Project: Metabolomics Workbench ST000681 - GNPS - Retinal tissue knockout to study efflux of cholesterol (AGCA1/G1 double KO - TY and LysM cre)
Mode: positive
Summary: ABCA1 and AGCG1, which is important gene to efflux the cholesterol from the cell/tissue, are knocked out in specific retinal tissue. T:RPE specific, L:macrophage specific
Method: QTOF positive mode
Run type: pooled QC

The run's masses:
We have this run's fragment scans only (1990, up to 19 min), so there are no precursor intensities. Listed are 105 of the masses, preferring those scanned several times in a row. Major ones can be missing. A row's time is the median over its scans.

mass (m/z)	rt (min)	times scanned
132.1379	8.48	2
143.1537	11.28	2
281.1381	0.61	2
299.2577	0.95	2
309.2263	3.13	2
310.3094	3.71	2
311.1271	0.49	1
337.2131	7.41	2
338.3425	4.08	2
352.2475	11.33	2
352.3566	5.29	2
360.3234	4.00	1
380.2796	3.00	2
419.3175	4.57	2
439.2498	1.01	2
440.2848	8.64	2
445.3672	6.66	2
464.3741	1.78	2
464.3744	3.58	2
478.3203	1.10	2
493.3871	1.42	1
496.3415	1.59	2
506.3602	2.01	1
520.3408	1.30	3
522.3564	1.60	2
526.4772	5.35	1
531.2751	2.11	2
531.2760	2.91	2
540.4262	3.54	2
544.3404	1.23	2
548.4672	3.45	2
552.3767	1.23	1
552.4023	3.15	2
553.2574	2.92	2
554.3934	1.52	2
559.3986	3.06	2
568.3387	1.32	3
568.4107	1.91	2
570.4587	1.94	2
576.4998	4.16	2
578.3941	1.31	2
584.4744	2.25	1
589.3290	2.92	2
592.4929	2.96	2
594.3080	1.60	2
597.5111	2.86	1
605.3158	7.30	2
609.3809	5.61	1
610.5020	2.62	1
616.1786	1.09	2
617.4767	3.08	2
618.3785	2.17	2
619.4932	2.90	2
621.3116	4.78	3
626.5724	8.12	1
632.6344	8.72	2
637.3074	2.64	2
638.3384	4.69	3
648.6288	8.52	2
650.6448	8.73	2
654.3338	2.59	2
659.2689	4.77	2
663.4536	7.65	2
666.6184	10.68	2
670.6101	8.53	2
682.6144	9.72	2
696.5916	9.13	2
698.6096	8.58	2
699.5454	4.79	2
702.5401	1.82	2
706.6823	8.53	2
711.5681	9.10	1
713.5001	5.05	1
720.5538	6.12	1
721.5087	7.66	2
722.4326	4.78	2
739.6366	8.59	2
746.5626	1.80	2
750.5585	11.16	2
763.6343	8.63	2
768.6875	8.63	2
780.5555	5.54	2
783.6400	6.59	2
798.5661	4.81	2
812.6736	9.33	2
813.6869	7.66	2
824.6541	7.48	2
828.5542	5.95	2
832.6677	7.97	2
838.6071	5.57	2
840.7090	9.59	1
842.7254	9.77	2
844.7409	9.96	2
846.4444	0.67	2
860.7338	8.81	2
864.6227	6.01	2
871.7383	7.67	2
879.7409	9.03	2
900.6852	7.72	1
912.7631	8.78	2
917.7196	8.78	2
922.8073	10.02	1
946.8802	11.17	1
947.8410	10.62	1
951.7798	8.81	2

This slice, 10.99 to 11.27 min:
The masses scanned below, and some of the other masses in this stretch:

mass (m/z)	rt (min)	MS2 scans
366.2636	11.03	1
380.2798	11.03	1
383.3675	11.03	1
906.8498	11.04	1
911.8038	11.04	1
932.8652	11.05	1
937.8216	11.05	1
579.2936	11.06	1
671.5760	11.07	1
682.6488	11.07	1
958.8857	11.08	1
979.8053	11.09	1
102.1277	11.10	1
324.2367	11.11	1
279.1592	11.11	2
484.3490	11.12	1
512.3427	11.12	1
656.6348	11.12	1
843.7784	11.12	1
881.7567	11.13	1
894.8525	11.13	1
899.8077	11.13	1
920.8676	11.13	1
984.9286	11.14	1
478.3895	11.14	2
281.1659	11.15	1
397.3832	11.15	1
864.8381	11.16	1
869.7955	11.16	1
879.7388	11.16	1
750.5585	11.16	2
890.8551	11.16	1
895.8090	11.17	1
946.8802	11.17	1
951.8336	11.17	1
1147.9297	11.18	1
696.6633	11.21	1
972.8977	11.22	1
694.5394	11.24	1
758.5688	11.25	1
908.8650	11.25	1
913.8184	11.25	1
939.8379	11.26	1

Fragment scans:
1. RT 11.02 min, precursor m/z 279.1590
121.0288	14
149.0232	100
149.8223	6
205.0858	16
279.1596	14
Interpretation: Likely Dibutyl phthalate, CCCCOC(=O)c1ccccc1C(=O)OCCCC or a close isomer (C16H22O4, [M+H]+). Likely class: Benzene and substituted derivatives.
Fragment ions: 279.1596 C16H23O4+ (precursor) | 205.0858 C12H13O3+ (C4H10O lost) | 149.0232 C8H5O3+ | 121.0288 C7H5O2+

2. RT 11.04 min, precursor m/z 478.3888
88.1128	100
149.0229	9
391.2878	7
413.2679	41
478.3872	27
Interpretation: Tentative composition C29H52NO4+. This scan alone may not settle the call.
Fragment ions: 478.3872 C29H52NO4+ (precursor) | 149.0229 C8H5O3+ | 88.1128 C5H14N+

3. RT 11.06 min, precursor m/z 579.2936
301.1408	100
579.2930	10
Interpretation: Tentatively Dibutyl phthalate, CCCCOC(=O)c1ccccc1C(=O)OCCCC or a related isomer (C16H22O4, [2M+Na]+). Another ion of the same compound would help confirm this.
Fragment ions: 579.2930 C32H44NaO8+ (precursor) | 301.1408 C16H22NaO4+

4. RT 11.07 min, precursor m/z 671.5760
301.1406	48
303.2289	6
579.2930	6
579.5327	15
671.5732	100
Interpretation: Tentative composition C45H76NaO2+. This scan alone may not settle the call.

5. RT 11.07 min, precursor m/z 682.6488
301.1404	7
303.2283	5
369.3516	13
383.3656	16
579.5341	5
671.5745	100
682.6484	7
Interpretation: Tentative composition C46H84NO2+. Some main peaks are unassigned, so the spectrum may be mixed.

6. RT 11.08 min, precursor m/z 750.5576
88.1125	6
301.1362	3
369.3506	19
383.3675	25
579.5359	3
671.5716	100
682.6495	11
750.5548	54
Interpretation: Tentative formulas, best first: C40H82NO7P2+ 0.47. By mass alone: 88.1125 C5H14N+.

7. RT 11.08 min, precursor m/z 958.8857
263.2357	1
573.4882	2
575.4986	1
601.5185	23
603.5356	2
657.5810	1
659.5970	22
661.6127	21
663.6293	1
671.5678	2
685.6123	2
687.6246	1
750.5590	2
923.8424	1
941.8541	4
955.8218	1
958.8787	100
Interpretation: Lipid: TG 58:3 (C61H112O6, [M+NH4]+).
Fragment ions: 958.8787 C61H116NO6+ (precursor) | 941.8541 C61H113O6+ (NH3 lost) | 687.6246 C45H83O4+ | 685.6123 C45H81O4+ | 663.6293 C43H83O4+ | 661.6127 C43H81O4+ | 659.5970 C43H79O4+ | 657.5810 C43H77O4+ | 603.5356 C39H71O4+ | 601.5185 C39H69O4+ | 573.4882 C37H65O4+

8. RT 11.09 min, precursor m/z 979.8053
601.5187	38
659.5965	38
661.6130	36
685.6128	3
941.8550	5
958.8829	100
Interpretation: Tentative composition C61H112KO6+. Another ion of the same compound would help confirm this.
Fragment ions: 661.6130 C43H81O4+ | 659.5965 C43H79O4+ | 601.5187 C39H69O4+

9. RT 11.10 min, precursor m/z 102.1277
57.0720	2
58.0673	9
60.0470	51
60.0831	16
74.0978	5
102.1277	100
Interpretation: Tentative composition C6H16N+. May be an in-source fragment.

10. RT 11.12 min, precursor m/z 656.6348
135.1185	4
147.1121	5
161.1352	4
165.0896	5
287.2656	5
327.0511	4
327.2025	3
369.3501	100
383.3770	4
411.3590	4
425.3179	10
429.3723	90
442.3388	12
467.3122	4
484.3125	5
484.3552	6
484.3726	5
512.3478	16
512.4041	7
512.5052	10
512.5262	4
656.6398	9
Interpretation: cholesteryl ester; CE 17:0; C44H78O2; [M+NH4]+. Branching and the place of the chain on the backbone are not determined.
Fragment ions: 656.6398 C44H82NO2+ (precursor) | 429.3723 C29H49O2+ | 369.3501 C27H45+

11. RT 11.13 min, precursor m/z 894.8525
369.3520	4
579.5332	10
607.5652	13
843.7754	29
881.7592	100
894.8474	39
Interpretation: Tentative composition C56H112NO6+. Some main peaks are unassigned, so the spectrum may be mixed.

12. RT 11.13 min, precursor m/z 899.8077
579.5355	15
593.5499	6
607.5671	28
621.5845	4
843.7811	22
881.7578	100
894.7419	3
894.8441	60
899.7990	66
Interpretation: The ion is C56H108NaO6+. This scan alone may not settle the call. Some main peaks are unassigned, so the spectrum may be mixed.

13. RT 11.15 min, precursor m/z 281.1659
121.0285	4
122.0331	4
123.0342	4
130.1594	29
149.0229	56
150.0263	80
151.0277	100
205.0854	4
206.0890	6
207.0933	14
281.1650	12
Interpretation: Tentative composition C16H23O4+. The selected precursor is its M+2 isotope peak.

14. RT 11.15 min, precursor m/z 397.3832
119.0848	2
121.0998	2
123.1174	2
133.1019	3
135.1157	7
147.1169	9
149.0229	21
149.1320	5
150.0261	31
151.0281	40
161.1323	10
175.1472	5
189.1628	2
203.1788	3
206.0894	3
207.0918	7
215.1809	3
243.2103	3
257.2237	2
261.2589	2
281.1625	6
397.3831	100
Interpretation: By mass alone: 161.1323 C12H17+, 149.1320 C11H17+, 147.1169 C11H15+, 133.1019 C10H13+, 123.1174 C9H15+, 119.0848 C9H11+.

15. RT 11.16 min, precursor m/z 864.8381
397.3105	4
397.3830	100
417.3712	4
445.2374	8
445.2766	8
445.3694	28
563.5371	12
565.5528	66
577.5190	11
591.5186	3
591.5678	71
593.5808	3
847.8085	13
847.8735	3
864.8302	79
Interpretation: C55H110NO5+; most likely C55H106O5 as [M+NH4]+. No structure assigned. Likely class: Glycerolipids.
Fragment ions: 864.8302 C55H110NO5+ (precursor) | 847.8085 C55H107O5+ (NH3 lost) | 591.5678 C39H75O3+ | 565.5528 C37H73O3+ | 563.5371 C37H71O3+ | 397.3830 C29H49+

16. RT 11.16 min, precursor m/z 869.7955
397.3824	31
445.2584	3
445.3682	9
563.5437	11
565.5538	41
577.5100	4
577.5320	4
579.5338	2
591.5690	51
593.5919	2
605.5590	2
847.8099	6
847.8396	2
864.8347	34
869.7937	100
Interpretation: Elutes with scan 15, and together they fit one molecule, C55H106O5, as [M+NH4]+ there and [M+Na]+ here. So this ion is probably C55H106NaO5+.
Fragment ions: 869.7937 C55H106NaO5+ (precursor) | 565.5538 C37H73O3+ | 445.3682 C29H49O3+ | 397.3824 C29H49+

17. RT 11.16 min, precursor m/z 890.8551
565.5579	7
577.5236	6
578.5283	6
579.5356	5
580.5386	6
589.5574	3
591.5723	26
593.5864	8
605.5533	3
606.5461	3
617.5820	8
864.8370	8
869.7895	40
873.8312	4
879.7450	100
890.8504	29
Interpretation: Tentative composition C57H112NO5+. Some main peaks are unassigned, so the spectrum may be mixed.

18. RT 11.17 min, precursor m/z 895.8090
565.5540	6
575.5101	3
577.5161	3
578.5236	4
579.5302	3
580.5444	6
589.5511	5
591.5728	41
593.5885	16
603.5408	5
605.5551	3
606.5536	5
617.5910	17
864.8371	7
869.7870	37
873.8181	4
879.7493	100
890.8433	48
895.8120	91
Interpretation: Tentative composition C57H108NaO5+. Another ion of the same compound would help confirm this.

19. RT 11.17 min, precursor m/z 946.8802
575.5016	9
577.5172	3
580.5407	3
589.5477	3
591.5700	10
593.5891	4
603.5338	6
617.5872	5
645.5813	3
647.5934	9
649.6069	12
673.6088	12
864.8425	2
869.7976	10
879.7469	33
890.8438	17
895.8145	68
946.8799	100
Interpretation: Tentative composition C60H116NO6+.

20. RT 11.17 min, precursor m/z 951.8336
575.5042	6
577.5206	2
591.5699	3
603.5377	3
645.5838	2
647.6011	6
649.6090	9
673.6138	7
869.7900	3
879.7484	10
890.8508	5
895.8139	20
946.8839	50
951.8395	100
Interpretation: Tentative composition C60H112NaO6+. Another ion of the same compound would help confirm this.

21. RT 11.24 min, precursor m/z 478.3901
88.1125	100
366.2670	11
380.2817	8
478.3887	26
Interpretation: Tentative composition C29H52NO4+.
Fragment ions: 478.3887 C29H52NO4+ (precursor) | 88.1125 C5H14N+

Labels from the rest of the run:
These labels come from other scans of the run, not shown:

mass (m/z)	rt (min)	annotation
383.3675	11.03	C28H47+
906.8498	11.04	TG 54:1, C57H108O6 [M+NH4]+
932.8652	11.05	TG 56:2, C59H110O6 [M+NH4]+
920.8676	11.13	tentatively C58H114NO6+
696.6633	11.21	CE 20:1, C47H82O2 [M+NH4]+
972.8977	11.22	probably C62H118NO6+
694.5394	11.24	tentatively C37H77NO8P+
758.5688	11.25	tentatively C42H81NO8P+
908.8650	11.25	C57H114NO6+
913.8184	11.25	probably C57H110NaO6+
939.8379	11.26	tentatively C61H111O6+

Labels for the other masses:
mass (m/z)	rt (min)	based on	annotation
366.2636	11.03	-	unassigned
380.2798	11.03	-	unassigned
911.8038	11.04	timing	probably [M+Na]+ of the molecule that gives 906.8498 (TG 54:1)
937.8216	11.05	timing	probably [M+Na]+ of the molecule that gives 932.8652 (TG 56:2)
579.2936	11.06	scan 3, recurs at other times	tentatively Dibutyl phthalate or an isomer, C16H22O4 [2M+Na]+, usually a lab contaminant (perhaps background, or a peak's tail)
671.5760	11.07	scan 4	tentatively C45H76NaO2+
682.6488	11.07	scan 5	tentatively C46H84NO2+ (the spectrum may be mixed)
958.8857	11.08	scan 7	TG 58:3, C61H112O6 [M+NH4]+
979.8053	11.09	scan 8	tentatively C61H112KO6+
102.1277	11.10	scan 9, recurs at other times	tentatively C6H16N+ (perhaps background, or a peak's tail)
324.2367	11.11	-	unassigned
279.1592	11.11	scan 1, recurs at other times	likely Dibutyl phthalate or an isomer, C16H22O4 [M+H]+, usually a lab contaminant (perhaps background, or a peak's tail)
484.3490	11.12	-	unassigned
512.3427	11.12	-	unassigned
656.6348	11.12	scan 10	CE 17:0, C44H78O2 [M+NH4]+
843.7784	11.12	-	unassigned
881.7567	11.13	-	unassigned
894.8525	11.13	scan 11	tentatively C56H112NO6+ (the spectrum may be mixed)
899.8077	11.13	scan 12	probably C56H108NaO6+ (the spectrum may be mixed)
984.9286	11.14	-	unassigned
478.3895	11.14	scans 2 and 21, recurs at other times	tentatively C29H52NO4+ (perhaps background, or a peak's tail)
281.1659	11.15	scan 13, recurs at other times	perhaps an isotope peak of C16H23O4+ (perhaps background, or a peak's tail)
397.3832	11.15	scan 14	unassigned
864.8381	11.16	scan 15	probably C55H106O5 [M+NH4]+
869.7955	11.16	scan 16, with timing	probably [M+Na]+ of the molecule that gives 864.8381 (C55H106O5)
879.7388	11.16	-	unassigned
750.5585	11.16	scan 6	unassigned
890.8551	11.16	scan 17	tentatively C57H112NO5+ (the spectrum may be mixed)
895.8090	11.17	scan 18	tentatively C57H108NaO5+
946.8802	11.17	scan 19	tentatively C60H116NO6+
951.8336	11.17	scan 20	tentatively C60H112NaO6+
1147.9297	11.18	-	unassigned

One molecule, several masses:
- At 11.04 min, 2 masses probably come from one molecule, TG 54:1 (C57H108O6): 906.8498 [M+NH4]+ and 911.8038 [M+Na]+.
- At 11.05 min, 2 masses probably come from one molecule, TG 56:2 (C59H110O6): 932.8652 [M+NH4]+ and 937.8216 [M+Na]+.
- At 11.16 min, 2 masses probably come from one molecule, C55H106O5: 864.8381 [M+NH4]+ and 869.7955 [M+Na]+.